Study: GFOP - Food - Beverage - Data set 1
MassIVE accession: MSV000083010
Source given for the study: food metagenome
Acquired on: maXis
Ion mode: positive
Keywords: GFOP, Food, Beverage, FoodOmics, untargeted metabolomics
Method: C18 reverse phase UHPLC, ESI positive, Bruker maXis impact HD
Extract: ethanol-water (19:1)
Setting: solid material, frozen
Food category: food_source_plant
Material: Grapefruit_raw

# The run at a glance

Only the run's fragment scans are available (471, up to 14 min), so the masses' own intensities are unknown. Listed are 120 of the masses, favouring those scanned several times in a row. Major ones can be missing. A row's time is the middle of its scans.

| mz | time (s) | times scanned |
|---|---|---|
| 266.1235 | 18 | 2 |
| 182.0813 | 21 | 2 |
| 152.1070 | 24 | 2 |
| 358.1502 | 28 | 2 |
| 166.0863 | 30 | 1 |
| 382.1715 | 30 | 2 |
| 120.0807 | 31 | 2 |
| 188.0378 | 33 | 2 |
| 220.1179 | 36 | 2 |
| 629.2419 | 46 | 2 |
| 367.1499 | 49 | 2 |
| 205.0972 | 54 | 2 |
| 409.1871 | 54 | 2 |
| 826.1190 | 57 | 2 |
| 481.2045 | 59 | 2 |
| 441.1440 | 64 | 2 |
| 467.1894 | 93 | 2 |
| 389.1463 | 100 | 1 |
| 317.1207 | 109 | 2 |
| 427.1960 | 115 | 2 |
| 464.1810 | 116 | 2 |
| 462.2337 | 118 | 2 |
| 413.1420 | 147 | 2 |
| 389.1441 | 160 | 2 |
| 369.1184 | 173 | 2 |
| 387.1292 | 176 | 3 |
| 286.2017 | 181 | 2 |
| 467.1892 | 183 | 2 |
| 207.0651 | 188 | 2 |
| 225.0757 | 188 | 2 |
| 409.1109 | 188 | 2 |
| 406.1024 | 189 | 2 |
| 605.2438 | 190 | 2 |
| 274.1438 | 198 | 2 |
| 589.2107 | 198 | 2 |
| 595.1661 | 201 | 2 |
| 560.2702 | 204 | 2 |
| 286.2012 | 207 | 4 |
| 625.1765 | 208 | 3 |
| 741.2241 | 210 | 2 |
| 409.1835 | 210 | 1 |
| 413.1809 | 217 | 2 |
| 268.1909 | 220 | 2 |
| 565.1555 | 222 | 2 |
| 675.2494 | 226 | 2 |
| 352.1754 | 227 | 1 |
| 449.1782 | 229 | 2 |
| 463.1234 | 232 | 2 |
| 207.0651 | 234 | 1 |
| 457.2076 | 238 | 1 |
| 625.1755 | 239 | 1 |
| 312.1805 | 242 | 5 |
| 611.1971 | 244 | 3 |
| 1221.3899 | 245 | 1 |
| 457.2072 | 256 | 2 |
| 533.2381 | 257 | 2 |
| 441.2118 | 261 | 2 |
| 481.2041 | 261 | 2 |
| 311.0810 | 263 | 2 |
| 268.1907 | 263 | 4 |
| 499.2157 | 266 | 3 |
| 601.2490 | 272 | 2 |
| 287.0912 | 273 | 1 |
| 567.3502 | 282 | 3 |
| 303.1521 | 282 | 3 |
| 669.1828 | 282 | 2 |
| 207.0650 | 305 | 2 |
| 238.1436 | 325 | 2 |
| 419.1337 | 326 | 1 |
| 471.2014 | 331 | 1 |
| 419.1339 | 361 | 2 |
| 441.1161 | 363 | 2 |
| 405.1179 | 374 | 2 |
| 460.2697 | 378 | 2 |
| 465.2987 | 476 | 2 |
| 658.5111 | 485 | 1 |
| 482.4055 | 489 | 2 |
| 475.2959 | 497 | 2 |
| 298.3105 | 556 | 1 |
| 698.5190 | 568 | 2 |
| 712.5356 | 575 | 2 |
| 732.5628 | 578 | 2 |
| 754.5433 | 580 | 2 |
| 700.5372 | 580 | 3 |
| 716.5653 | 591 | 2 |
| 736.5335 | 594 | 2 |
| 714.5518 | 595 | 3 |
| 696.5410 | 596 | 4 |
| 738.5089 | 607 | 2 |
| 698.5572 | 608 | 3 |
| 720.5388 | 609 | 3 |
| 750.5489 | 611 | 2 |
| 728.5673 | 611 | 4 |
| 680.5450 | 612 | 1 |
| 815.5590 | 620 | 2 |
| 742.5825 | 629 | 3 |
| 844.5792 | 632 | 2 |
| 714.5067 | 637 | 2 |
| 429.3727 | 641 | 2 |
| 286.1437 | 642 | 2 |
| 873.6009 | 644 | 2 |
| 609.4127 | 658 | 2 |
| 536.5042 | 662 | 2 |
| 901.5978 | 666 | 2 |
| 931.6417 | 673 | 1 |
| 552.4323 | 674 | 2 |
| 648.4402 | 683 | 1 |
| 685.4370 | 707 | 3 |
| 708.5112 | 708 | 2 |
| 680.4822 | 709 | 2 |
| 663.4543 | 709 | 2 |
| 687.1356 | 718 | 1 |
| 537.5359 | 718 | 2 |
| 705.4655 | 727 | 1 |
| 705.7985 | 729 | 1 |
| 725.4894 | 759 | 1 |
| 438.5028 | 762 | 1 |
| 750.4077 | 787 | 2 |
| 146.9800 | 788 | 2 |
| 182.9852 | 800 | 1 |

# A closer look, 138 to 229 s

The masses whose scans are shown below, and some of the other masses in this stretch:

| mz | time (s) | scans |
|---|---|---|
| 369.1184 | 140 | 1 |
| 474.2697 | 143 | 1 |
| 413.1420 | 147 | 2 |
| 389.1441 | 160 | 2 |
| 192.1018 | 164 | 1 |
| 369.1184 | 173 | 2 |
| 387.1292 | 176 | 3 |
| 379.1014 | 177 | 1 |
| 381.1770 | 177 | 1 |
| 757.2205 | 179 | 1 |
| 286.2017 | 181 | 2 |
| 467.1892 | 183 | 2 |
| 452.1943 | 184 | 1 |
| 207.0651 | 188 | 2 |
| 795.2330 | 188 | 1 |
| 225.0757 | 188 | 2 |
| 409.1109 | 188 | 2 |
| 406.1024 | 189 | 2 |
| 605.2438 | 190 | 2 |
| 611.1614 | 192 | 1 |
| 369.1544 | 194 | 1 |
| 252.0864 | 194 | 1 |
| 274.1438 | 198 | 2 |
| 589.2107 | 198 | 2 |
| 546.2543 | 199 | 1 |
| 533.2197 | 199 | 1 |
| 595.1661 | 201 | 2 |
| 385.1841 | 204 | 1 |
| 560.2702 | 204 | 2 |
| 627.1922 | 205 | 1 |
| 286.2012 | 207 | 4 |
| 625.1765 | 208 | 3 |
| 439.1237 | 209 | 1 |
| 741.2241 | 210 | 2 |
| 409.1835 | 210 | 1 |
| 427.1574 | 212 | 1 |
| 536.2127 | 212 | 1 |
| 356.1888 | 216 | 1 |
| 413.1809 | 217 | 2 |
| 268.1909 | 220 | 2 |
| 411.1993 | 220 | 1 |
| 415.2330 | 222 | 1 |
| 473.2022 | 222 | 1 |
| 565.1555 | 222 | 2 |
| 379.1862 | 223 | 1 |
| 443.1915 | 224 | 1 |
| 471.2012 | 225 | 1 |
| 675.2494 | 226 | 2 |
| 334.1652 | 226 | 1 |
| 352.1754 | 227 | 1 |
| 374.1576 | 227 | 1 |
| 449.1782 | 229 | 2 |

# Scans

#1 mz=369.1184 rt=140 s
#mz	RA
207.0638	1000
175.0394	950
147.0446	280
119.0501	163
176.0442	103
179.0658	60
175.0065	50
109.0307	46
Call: Ion formula C17H21O9+; adduct and structure open. This scan alone may not settle the call. Estimated probability 0.95.
Peaks: 119.0501 = C8H7O+; 147.0446 = C9H7O2+; 175.0394 = C10H7O3+

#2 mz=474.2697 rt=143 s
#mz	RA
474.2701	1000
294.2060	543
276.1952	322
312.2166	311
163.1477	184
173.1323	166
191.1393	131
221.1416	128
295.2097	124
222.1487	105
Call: Mass differences fit C6H10O5 to 312.2166, C6H12O6 to 294.2060. Low-mass fragments fit 173.1323 C13H17+, 163.1477 C12H19+. No formula scored well. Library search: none.

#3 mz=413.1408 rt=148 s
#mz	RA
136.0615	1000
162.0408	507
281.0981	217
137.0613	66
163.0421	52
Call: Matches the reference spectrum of N6-Threonylcarbamoyladenosine. Formula C15H20N6O8, ion [M+H]+, structure CC(O)C(NC(=O)Nc1ncnc2c1ncn2C1OC(CO)C(O)C1O)C(=O)O. Compound class: Nucleosides, nucleotides, and analogues / Purine nucleosides.
Peaks: 136.0615 = C5H6N5+ protonated adenine; 162.0408 = C6H4N5O+; 281.0981 = C9H17N2O8+

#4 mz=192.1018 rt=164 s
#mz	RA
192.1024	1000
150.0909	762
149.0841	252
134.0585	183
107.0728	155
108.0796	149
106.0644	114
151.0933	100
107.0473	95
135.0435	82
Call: Ion formula C11H14NO2+; adduct and structure open. Estimated probability 1.00. Likely class: Pyridines and derivatives.
Peaks: 106.0644 = C7H8N+; 107.0728 = C7H9N+•; 135.0435 = C8H7O2+; 149.0841 = C9H11NO+•; 150.0909 = C9H12NO+; 192.1024 = C11H14NO2+ (precursor)

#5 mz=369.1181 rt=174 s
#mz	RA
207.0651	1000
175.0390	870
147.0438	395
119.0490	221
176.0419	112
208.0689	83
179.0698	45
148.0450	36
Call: Ion formula C17H21O9+; adduct and structure open. Estimated probability 1.00. Likely class: Cinnamic acids and derivatives.
Peaks: 119.0490 = C8H7O+; 147.0438 = C9H7O2+; 175.0390 = C10H7O3+; 179.0698 = C10H11O3+; 207.0651 = C11H11O4+

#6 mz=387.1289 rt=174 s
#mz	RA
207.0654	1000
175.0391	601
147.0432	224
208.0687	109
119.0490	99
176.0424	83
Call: Ion C17H23O10+, likely [M+H]+ of C17H22O10; structure open. Estimated probability 0.99. Likely class: Cinnamic acids and derivatives.
Possible structures for C17H22O10 [M+H]+ (probability): COc1cc(C=CC(=O)OCC2OC(O)C(O)C(O)C2O)cc(OC)c1O 11%; Sinapoylhexoside, COc1cc(C=CC(=O)OC2OC(CO)C(O)C(O)C2O)cc(OC)c1O 10%; none of these 79%
Peaks: 119.0490 = C8H7O+; 147.0432 = C9H7O2+; 175.0391 = C10H7O3+; 207.0654 = C11H11O4+

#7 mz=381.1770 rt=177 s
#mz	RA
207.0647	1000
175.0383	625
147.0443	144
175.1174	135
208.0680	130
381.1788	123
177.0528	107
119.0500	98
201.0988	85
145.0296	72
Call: Ion C17H25N4O6+, likely [M+H]+ of C17H24N4O6; structure open. Estimated probability 0.99. Likely class: Carboxylic acids and derivatives.
Possible structures for C17H24N4O6 [M+H]+ (probability): COc1cc(C=CC(=O)NC(CCCNC(=N)N)C(=O)O)cc(OC)c1O (in silico) 13%; none of these 87%
Peaks: 119.0500 = C8H7O+; 147.0443 = C9H7O2+; 175.0383 = C10H7O3+; 177.0528 = C8H7N3O2+•; 201.0988 = C7H13N4O3+; 207.0647 = C11H11O4+; 381.1788 = C17H25N4O6+ (precursor)

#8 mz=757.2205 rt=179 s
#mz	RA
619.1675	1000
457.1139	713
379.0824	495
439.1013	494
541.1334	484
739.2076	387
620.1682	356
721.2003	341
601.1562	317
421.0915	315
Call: Ion formula C33H41O20+; adduct and structure open.

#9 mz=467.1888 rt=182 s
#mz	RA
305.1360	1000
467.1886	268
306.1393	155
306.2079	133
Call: Ion formula probably C21H32NaO10+. Estimated probability 0.72.
Peaks: 305.1360 = C15H22NaO5+; 467.1886 = C21H32NaO10+ (precursor)

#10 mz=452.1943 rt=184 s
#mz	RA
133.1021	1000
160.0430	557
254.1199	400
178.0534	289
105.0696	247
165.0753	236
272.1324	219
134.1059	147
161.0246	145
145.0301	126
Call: Ion formula probably C19H34NO9S+. Estimated probability 0.69.
Peaks: 105.0696 = C8H9+; 133.1021 = C10H13+; 160.0430 = C6H10NO2S+; 165.0753 = C6H13O5+; 178.0534 = C6H12NO3S+; 272.1324 = C13H22NO3S+

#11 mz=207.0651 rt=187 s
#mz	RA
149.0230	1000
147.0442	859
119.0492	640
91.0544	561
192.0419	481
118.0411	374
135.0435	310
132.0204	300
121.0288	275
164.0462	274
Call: Ion formula C11H11O4+; adduct and structure open. Estimated probability 1.00. Likely class: Cinnamic acids and derivatives.
Peaks: 91.0544 = C7H7+; 118.0411 = C8H6O+•; 119.0492 = C8H7O+; 121.0288 = C7H5O2+; 135.0435 = C8H7O2+; 147.0442 = C9H7O2+; 149.0230 = C8H5O3+; 164.0462 = C9H8O3+•; 192.0419 = C10H8O4+•

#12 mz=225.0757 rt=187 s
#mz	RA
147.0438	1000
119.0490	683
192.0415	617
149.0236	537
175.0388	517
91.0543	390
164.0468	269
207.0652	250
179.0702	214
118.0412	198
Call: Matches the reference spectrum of Sinapic acid. Formula C11H12O5, ion [M+H]+, structure COc1cc(C=CC(=O)O)cc(OC)c1O. Compound class: Cinnamic acids and derivatives.
Peaks: 91.0543 = C7H7+ benzyl/tropylium; 118.0412 = C8H6O+•; 119.0490 = C8H7O+; 147.0438 = C9H7O2+ coumaroyl acylium; 149.0236 = C8H5O3+; 164.0468 = C9H8O3+•; 175.0388 = C10H7O3+; 179.0702 = C10H11O3+; 192.0415 = C10H8O4+•; 207.0652 = C11H11O4+

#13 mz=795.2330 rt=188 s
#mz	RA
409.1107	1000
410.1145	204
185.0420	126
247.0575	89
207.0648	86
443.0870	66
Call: Ion formula C34H44NaO20+; adduct and structure open. Estimated probability 0.97.
Peaks: 185.0420 = C6H10NaO5+; 207.0648 = C11H11O4+; 247.0575 = C11H12NaO5+; 409.1107 = C17H22NaO10+; 443.0870 = C11H23O18+

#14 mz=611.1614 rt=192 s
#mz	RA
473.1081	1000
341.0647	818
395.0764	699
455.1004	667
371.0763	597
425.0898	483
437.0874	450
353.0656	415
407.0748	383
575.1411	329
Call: Ion formula C27H31O16+; adduct and structure open.

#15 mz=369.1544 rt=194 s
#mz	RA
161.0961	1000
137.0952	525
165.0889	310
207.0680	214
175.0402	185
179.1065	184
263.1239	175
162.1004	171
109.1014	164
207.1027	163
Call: Ion C18H25O8+, likely [M+H]+ of C18H24O8; structure open. Estimated probability 0.73.
Peaks: 109.1014 = C8H13+; 137.0952 = C9H13O+; 161.0961 = C11H13O+; 179.1065 = C11H15O2+

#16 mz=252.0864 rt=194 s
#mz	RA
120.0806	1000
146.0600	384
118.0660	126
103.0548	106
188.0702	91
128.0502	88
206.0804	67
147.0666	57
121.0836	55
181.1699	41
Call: [M+H]+ of C12H13NO5; best candidate, uncertain: n-carboxyacetyl-d-phenylalanine, O=C(O)CC(=O)NC(Cc1ccccc1)C(=O)O. Estimated probability 0.52.
Possible structures for C12H13NO5 [M+H]+ (probability): n-carboxyacetyl-d-phenylalanine, O=C(O)CC(=O)NC(Cc1ccccc1)C(=O)O 52%; none of these 48%
Peaks: 103.0548 = C8H7+; 118.0660 = C8H8N+; 120.0806 = C8H10N+; 128.0502 = C9H6N+; 146.0600 = C9H8NO+; 188.0702 = C11H10NO2+; 206.0804 = C11H12NO3+

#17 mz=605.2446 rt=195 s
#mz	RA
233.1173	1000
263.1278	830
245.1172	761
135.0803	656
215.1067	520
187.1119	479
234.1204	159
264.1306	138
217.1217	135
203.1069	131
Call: Ion formula C27H41O15+; adduct and structure open. Estimated probability 1.00. Likely class: Prenol lipids.
Peaks: 135.0803 = C9H11O+; 187.1119 = C13H15O+; 203.1069 = C13H15O2+; 215.1067 = C14H15O2+; 217.1217 = C14H17O2+; 233.1173 = C14H17O3+; 245.1172 = C15H17O3+; 263.1278 = C15H19O4+

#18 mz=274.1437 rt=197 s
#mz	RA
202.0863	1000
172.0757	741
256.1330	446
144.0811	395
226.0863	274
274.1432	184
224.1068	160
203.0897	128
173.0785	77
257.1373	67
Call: Ion C16H20NO3+, likely [M+H]+ of C16H19NO3; structure open. Estimated probability 0.93. Likely class: Quinolines and derivatives.
Possible structures (probability): COc1c(CC2OC2(C)C)c(=O)n(C)c2ccccc12 as [M+H]+ 14%; Edulinine, COc1c(CC(O)C(C)(C)O)c(=O)n(C)c2ccccc12 as [M+H-H2O]+ 11%; Orijanone, COc1c(CC(=O)C(C)C)c(=O)n(C)c2ccccc12 as [M+H]+ 11%; COc1c2c(nc3c(C)cccc13)OC(C(C)(C)O)C2 as [M+H]+ (in silico) 6%; none of these 58%
Peaks: 144.0811 = C10H10N+; 172.0757 = C11H10NO+; 202.0863 = C12H12NO2+; 224.1068 = C15H14NO+; 226.0863 = C14H12NO2+; 256.1330 = C16H18NO2+; 274.1432 = C16H20NO3+ (precursor)

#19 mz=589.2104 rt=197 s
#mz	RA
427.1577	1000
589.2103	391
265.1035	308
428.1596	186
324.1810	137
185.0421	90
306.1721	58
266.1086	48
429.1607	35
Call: Ion C24H38NaO15+, likely [M+Na]+ of C24H38O15; structure open. This scan alone may not settle the call. Estimated probability 0.72.
Possible structures for C24H38O15 [M+Na]+ (probability): CC(=CC=CCC(C)C(O)CC(=O)O)C(=O)OCC1OC(OC2(CO)OC(CO)C(O)C2O)C(O)C(O)C1O 10%; none of these 90%
Peaks: 185.0421 = C6H10NaO5+; 427.1577 = C18H28NaO10+; 589.2103 = C24H38NaO15+ (precursor)

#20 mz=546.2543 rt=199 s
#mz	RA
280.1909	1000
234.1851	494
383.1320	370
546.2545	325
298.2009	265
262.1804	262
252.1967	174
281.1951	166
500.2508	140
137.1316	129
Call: No formula scored well. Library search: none.

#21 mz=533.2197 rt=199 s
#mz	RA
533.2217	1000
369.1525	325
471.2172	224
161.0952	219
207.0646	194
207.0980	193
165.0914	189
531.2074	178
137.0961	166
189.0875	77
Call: Low-mass fragments fit 165.0914 C10H13O2+, 137.0961 C9H13O+. No formula scored well. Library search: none.

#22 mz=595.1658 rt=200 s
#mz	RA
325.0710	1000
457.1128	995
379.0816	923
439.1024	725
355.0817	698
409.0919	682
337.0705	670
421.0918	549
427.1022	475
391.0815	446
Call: C27H30O15, seen as [M+H]+. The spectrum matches Vicenin 2, C1(CO)OC(c2c(O)c(C3OC(CO)C(O)C(O)C3O)c3oc(-c4ccc(O)cc4)cc(=O)c3c2O)C(O)C(O)C1O (MSI level 2). The isomer 5,7-dihydroxy-3-(4-hydroxyphenyl)-6,8-bis[3,4,5-trihydroxy-6-(hydroxymethyl)oxan-2-yl]chromen-4-one (O=c1c(-c2ccc(O)cc2)coc2c(C3OC(CO)C(O)C(O)C3O)c(O)c(C3OC(CO)C(O)C(O)C3O)c(O)c12) fits about as well. Class: Flavonoids.
Peaks: 325.0710 = C18H13O6+; 337.0705 = C19H13O6+; 355.0817 = C19H15O7+; 427.1022 = C22H19O9+; 457.1128 = C23H21O10+

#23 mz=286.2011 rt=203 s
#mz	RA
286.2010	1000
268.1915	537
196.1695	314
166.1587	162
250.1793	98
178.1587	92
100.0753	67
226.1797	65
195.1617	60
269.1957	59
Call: Ion formula C15H28NO4+; adduct and structure open. Estimated probability 0.98.
Peaks: 100.0753 = C5H10NO+; 166.1587 = C11H20N+; 178.1587 = C12H20N+; 196.1695 = C12H22NO+; 226.1797 = C13H24NO2+; 250.1793 = C15H24NO2+; 268.1915 = C15H26NO3+; 286.2010 = C15H28NO4+ (precursor)

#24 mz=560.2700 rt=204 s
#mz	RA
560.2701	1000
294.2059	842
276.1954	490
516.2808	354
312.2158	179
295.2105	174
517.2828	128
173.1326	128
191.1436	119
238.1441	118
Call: Tentatively CC(N)C(=O)N1CCCC1C(=O)NC(Cc1ccccc1)C(=O)N1CCCC1C(=O)NC(CCC(=O)O)C(=O)O or a related isomer (C27H37N5O8, [M+H]+). This scan alone may not settle the call. Estimated probability 0.60.
Peaks: 173.1326 = C13H17+; 191.1436 = C13H19O+; 238.1441 = C13H20NO3+; 276.1954 = C17H26NO2+; 294.2059 = C17H28NO3+; 516.2808 = C26H38N5O6+; 560.2701 = C27H38N5O8+ (precursor)

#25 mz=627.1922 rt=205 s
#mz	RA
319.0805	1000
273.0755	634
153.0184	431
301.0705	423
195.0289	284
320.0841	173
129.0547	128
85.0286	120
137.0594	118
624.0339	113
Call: Ion C28H35O16+, likely [M+H]+ of C28H34O16; structure open. Estimated probability 1.00. Likely class: Flavonoids.
Possible structures for C28H34O16 [M+H]+ (probability): COc1ccc(C2Oc3cc(OC4OC(CO)C(O)C(O)C4OC4OC(C)C(O)C(O)C4O)cc(O)c3C(=O)C2O)cc1O 7%; COc1cc(C2Oc3cc(O)cc(O)c3C(=O)C2OC2OC(COC3OC(C)C(O)C(O)C3O)C(O)C(O)C2O)ccc1O 4%; none of these 89%
Peaks: 85.0286 = C4H5O2+; 129.0547 = C6H9O3+; 137.0594 = C8H9O2+; 153.0184 = C7H5O4+; 195.0289 = C9H7O5+; 273.0755 = C15H13O5+; 301.0705 = C16H13O6+; 319.0805 = C16H15O7+

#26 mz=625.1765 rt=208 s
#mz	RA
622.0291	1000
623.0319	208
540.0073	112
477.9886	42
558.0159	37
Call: Ion formula C28H33O16+; adduct and structure open. Much of the strong signal is not assigned to this ion.

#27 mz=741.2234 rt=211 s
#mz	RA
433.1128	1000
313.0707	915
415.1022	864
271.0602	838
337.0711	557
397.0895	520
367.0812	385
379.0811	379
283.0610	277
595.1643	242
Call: Ion C33H41O19+, likely [M+H]+ of C33H40O19; structure open. Estimated probability 0.94.
Peaks: 271.0602 = C15H11O5+; 283.0610 = C16H11O5+; 313.0707 = C17H13O6+; 337.0711 = C19H13O6+; 367.0812 = C20H15O7+; 379.0811 = C21H15O7+; 415.1022 = C21H19O9+; 433.1128 = C21H21O10+; 595.1643 = C27H31O15+

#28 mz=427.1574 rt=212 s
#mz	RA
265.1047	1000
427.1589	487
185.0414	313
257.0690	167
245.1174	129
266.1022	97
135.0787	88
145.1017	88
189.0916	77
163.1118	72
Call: Ion C18H28NaO10+, likely [M+Na]+ of C18H28O10; structure open. Estimated probability 0.72.
Peaks: 135.0787 = C7H12NaO+; 145.1017 = C11H13+; 163.1118 = C11H15O+; 185.0414 = C6H10NaO5+; 189.0916 = C12H13O2+; 245.1174 = C15H17O3+; 265.1047 = C12H18NaO5+; 427.1589 = C18H28NaO10+ (precursor)

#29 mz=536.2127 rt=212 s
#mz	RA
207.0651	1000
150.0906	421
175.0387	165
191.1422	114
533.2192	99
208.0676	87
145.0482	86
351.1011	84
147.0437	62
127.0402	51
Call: Ion formula C26H34NO11+; adduct and structure open. Estimated probability 0.96.
Peaks: 147.0437 = C9H7O2+; 150.0906 = C9H12NO+; 175.0387 = C10H7O3+; 191.1422 = C13H19O+; 207.0651 = C11H11O4+

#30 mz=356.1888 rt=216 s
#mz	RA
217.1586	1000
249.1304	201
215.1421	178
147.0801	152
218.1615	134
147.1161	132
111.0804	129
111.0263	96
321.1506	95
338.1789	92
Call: Ion formula C18H30NO4S+; adduct and structure open. Estimated probability 0.93.
Peaks: 111.0263 = C6H7S+; 111.0804 = C7H11O+; 147.0801 = C10H11O+; 147.1161 = C11H15+; 215.1421 = C15H19O+; 217.1586 = C15H21O+; 249.1304 = C15H21OS+; 338.1789 = C18H28NO3S+

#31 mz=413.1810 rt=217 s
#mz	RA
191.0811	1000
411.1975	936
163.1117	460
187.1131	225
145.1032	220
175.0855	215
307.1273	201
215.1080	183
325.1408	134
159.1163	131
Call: Ion formula probably C20H29O9+. This scan alone may not settle the call. Much of the strong signal is not assigned to this ion.

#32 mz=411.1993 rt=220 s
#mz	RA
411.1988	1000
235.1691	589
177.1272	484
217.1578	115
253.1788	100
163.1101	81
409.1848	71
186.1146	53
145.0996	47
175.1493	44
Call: Ion formula probably C19H32NaO8+. Estimated probability 0.52.
Peaks: 163.1101 = C9H16NaO+; 177.1272 = C12H17O+; 217.1578 = C15H21O+; 235.1691 = C15H23O2+; 253.1788 = C15H25O3+; 411.1988 = C19H32NaO8+ (precursor)

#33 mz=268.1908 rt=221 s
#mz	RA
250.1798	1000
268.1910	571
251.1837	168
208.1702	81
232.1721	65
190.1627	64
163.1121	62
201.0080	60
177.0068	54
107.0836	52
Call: Ion formula probably C15H26NO3+. This ion alone may not settle the call. Estimated probability 0.65.
Peaks: 163.1121 = C11H15O+; 208.1702 = C13H22NO+; 250.1798 = C15H24NO2+; 268.1910 = C15H26NO3+ (precursor)

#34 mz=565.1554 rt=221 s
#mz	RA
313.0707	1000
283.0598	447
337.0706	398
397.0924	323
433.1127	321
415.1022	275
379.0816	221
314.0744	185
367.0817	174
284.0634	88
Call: Ion C26H29O14+, likely [M+H]+ of C26H28O14; structure open. Estimated probability 0.95.
Possible structures for C26H28O14 [M+H]+ (probability): O=c1cc(-c2ccc(O)cc2)oc2c(C3OC(CO)C(O)C(O)C3OC3OCC(O)C(O)C3O)c(O)cc(O)c12 34%; Isovitexin 2''-O-arabinoside, O=c1cc(-c2ccc(O)cc2)oc2cc(O)c(C3OC(CO)C(O)C(O)C3OC3OCC(O)C(O)C3O)c(O)c12 13%; none of these 53%
Peaks: 283.0598 = C16H11O5+; 313.0707 = C17H13O6+; 337.0706 = C19H13O6+; 367.0817 = C20H15O7+; 397.0924 = C21H17O8+; 415.1022 = C21H19O9+; 433.1127 = C21H21O10+

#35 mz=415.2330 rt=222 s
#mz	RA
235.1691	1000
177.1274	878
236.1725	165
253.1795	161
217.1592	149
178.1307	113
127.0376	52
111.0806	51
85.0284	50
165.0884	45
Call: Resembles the [M+H-H2O]+ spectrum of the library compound (CC(=O)CCC1=C(C)C(OC2OC(CO)C(O)C(O)C2O)C(O)CC1(C)C, m/z 371.2064); the precursor differs by +C2H4O. That gives C21H35O8+. The link is tentative.
Peaks: 85.0284 = C4H5O2+; 111.0806 = C7H11O+; 177.1274 = C12H17O+; 217.1592 = C15H21O+; 235.1691 = C15H23O2+; 253.1795 = C15H25O3+

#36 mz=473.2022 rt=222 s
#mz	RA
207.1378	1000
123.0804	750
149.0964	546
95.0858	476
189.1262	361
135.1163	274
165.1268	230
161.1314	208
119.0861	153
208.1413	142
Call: Ion C22H33O11+, likely [M+H]+ of C22H32O11; structure open. Estimated probability 0.91.
Peaks: 95.0858 = C7H11+; 119.0861 = C9H11+; 123.0804 = C8H11O+; 135.1163 = C10H15+; 149.0964 = C10H13O+; 165.1268 = C11H17O+; 207.1378 = C13H19O2+

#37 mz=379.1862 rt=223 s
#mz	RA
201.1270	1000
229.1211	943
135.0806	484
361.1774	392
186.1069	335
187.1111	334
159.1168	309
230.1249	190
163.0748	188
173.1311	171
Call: Ion C19H27N2O6+, likely [M+H]+ of C19H26N2O6; structure open. Estimated probability 0.92.
Possible structures for C19H26N2O6 [M+H]+ (probability): CC(C=CC1(O)C(C)=CC(=O)CC1(C)C)=CC(=O)NC(CC(N)=O)C(=O)O 41%; none of these 59%
Peaks: 135.0806 = C9H11O+; 159.1168 = C12H15+; 163.0748 = C10H11O2+; 187.1111 = C13H15O+; 201.1270 = C14H17O+

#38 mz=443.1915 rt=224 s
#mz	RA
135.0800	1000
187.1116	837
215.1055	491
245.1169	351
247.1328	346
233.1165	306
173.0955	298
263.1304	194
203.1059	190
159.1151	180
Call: Ion C21H31O10+, likely [M+H]+ of C21H30O10; structure open. Estimated probability 0.95. Likely class: Prenol lipids.
Possible structures for C21H30O10 [M+H]+ (probability): CC(C=CC1(O)C(C)=CC(=O)CC1(C)COC1OC(CO)C(O)C(O)C1O)=CC(=O)O 8%; CC(C=CC1(O)C(COC2OC(CO)C(O)C(O)C2O)=CC(=O)CC1(C)C)=CC(=O)O 5%; none of these 87%
Peaks: 135.0800 = C9H11O+; 173.0955 = C12H13O+; 187.1116 = C13H15O+; 203.1059 = C13H15O2+; 233.1165 = C14H17O3+; 245.1169 = C15H17O3+; 247.1328 = C15H19O3+

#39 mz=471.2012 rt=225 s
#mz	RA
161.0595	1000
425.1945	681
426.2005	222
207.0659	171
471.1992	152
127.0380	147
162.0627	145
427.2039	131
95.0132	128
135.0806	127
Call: Tentative: Limonin (C26H30O8, [M+H]+), CC1(C)OC2CC(=O)OCC23C1CC(=O)C1(C)C3CCC2(C)C(c3ccoc3)OC(=O)C3OC321, or a close isomer.
Peaks: 95.0132 = C5H3O2+; 135.0806 = C9H11O+; 161.0595 = C10H9O2+; 425.1945 = C25H29O6+; 471.1992 = C26H31O8+ (precursor)

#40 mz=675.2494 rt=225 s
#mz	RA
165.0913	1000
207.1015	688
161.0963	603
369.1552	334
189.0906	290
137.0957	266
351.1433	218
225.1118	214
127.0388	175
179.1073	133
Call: Ion formula probably C30H43O17+. Estimated probability 0.53.
Peaks: 127.0388 = C6H7O3+; 137.0957 = C9H13O+; 161.0963 = C11H13O+; 165.0913 = C10H13O2+; 179.1073 = C11H15O2+; 189.0906 = C12H13O2+; 207.1015 = C12H15O3+; 225.1118 = C12H17O4+; 351.1433 = C18H23O7+; 369.1552 = C18H25O8+

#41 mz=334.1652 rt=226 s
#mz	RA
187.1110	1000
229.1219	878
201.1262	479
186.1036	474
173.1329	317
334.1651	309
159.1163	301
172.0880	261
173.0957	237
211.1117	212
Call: Ion formula C18H24NO5+; adduct and structure open. Estimated probability 1.00. Likely class: Prenol lipids.
Peaks: 159.1163 = C12H15+; 172.0880 = C12H12O+•; 173.0957 = C12H13O+; 173.1329 = C13H17+; 186.1036 = C13H14O+•; 187.1110 = C13H15O+; 211.1117 = C15H15O+; 229.1219 = C15H17O2+; 334.1651 = C18H24NO5+ (precursor)

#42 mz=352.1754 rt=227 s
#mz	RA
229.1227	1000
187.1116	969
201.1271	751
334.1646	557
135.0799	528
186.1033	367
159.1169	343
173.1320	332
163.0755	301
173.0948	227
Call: Ion C18H26NO6+, likely [M+H]+ of C18H25NO6; structure open. Estimated probability 0.90.
Possible structures for C18H25NO6 [M+H]+ (probability): CC(C=CC1(O)C(C)=CC(=O)CC1(C)C)=CC(=O)NC(CO)C(=O)O 40%; none of these 60%
Peaks: 135.0799 = C9H11O+; 159.1169 = C12H15+; 163.0755 = C10H11O2+; 173.1320 = C13H17+; 186.1033 = C13H14O+•; 187.1116 = C13H15O+; 201.1271 = C14H17O+; 229.1227 = C15H17O2+; 334.1646 = C18H24NO5+

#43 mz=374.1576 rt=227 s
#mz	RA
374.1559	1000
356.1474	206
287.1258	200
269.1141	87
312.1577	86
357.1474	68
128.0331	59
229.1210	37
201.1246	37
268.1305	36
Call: Elutes with scan 42, and the two masses fit one molecule, C18H25NO6, as [M+H]+ there and [M+Na]+ here. So this ion is probably C18H25NNaO6+.
Possible structures for C18H25NO6 [M+Na]+ (probability): CC(C=CC1(O)C(C)=CC(=O)CC1(C)C)=CC(=O)NC(CO)C(=O)O 24%; none of these 76%
Peaks: 201.1246 = C12H18NaO+; 268.1305 = C15H19NNaO2+; 269.1141 = C15H18NaO3+; 287.1258 = C15H20NaO4+; 312.1577 = C17H23NNaO3+; 356.1474 = C18H23NNaO5+; 374.1559 = C18H25NNaO6+ (precursor)

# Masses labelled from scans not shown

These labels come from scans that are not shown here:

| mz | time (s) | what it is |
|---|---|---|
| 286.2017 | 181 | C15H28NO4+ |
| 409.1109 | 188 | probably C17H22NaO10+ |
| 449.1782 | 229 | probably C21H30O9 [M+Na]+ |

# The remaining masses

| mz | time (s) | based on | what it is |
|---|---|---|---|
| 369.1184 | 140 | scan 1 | probably C17H21O9+ |
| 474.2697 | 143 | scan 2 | unknown |
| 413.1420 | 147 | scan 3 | putatively N6-Threonylcarbamoyladenosine, C15H20N6O8 [M+H]+ |
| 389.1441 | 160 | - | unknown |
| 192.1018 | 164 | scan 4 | C11H14NO2+ |
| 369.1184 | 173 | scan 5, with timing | probably [M+H-H2O]+ of the molecule that gives 387.1292 (C17H22O10) |
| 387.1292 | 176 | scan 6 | probably C17H22O10 [M+H]+ |
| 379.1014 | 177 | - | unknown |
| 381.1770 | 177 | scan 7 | probably C17H24N4O6 [M+H]+ |
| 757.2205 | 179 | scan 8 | probably C33H41O20+ |
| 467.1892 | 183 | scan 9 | tentatively C21H32NaO10+ |
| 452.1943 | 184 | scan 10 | tentatively C19H34NO9S+ |
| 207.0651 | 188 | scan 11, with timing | probably [M+H-H2O]+ of the molecule that gives 225.0757 (putatively Sinapic acid) |
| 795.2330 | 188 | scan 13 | C34H44NaO20+ |
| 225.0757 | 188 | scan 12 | putatively Sinapic acid, C11H12O5 [M+H]+ |
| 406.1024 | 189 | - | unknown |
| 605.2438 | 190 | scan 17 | C27H41O15+ |
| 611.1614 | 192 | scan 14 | probably C27H31O16+ |
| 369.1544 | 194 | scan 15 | probably C18H24O8 [M+H]+ |
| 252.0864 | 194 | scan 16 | tentatively n-carboxyacetyl-d-phenylalanine, C12H13NO5 [M+H]+ |
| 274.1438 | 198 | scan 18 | probably C16H19NO3 [M+H]+ |
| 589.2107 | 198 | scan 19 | probably C24H38O15 [M+Na]+ |
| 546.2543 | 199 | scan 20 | unknown |
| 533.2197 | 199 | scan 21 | unknown |
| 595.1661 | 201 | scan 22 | putatively Vicenin 2 or an isomer, C27H30O15 [M+H]+ |
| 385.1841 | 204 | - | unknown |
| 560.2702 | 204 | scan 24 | tentatively CC(N)C(=O)N1CCCC1C(=O)NC(Cc1ccccc1)C(=O)N1CCCC1C(=O)NC(CCC(=O)O)C(=O)O or an isomer, C27H37N5O8 [M+H]+ |
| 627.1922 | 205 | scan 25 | probably C28H34O16 [M+H]+ |
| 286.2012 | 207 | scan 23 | C15H28NO4+ |
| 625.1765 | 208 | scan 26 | probably C28H33O16+ (the spectrum may be mixed) |
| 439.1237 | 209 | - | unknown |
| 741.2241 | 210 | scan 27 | probably C33H40O19 [M+H]+ |
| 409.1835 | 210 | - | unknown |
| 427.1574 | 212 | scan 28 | probably C18H28O10 [M+Na]+ |
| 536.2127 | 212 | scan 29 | C26H34NO11+ |
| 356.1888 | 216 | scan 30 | C18H30NO4S+ |
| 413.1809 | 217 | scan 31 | tentatively C20H29O9+ (the spectrum may be mixed) |
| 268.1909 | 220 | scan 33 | tentatively C15H26NO3+ |
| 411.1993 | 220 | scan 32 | tentatively C19H32NaO8+ |
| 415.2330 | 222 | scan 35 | C21H35O8+ |
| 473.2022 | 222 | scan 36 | probably C22H32O11 [M+H]+ |
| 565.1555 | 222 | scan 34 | probably C26H28O14 [M+H]+ |
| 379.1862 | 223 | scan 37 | probably C19H26N2O6 [M+H]+ |
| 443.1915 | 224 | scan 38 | probably C21H30O10 [M+H]+ |
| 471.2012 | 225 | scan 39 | tentatively Limonin or an isomer, C26H30O8 [M+H]+ |
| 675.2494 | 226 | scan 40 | tentatively C30H43O17+ |
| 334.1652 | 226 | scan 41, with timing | probably [M+H-H2O]+ of the molecule that gives 352.1754 (C18H25NO6) |
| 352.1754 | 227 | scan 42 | probably C18H25NO6 [M+H]+ |
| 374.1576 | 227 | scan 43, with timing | probably [M+Na]+ of the molecule that gives 352.1754 (C18H25NO6) |

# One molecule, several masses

- At 176 s, 2 masses probably come from one molecule, C17H22O10: 387.1292 [M+H]+ and 369.1184 [M+H-H2O]+.
- At 188 s, 2 masses probably come from one molecule, putatively Sinapic acid (C11H12O5): 225.0757 [M+H]+ and 207.0651 [M+H-H2O]+.
- At 227 s, 3 masses probably come from one molecule, C18H25NO6: 352.1754 [M+H]+, 374.1576 [M+Na]+ and 334.1652 [M+H-H2O]+.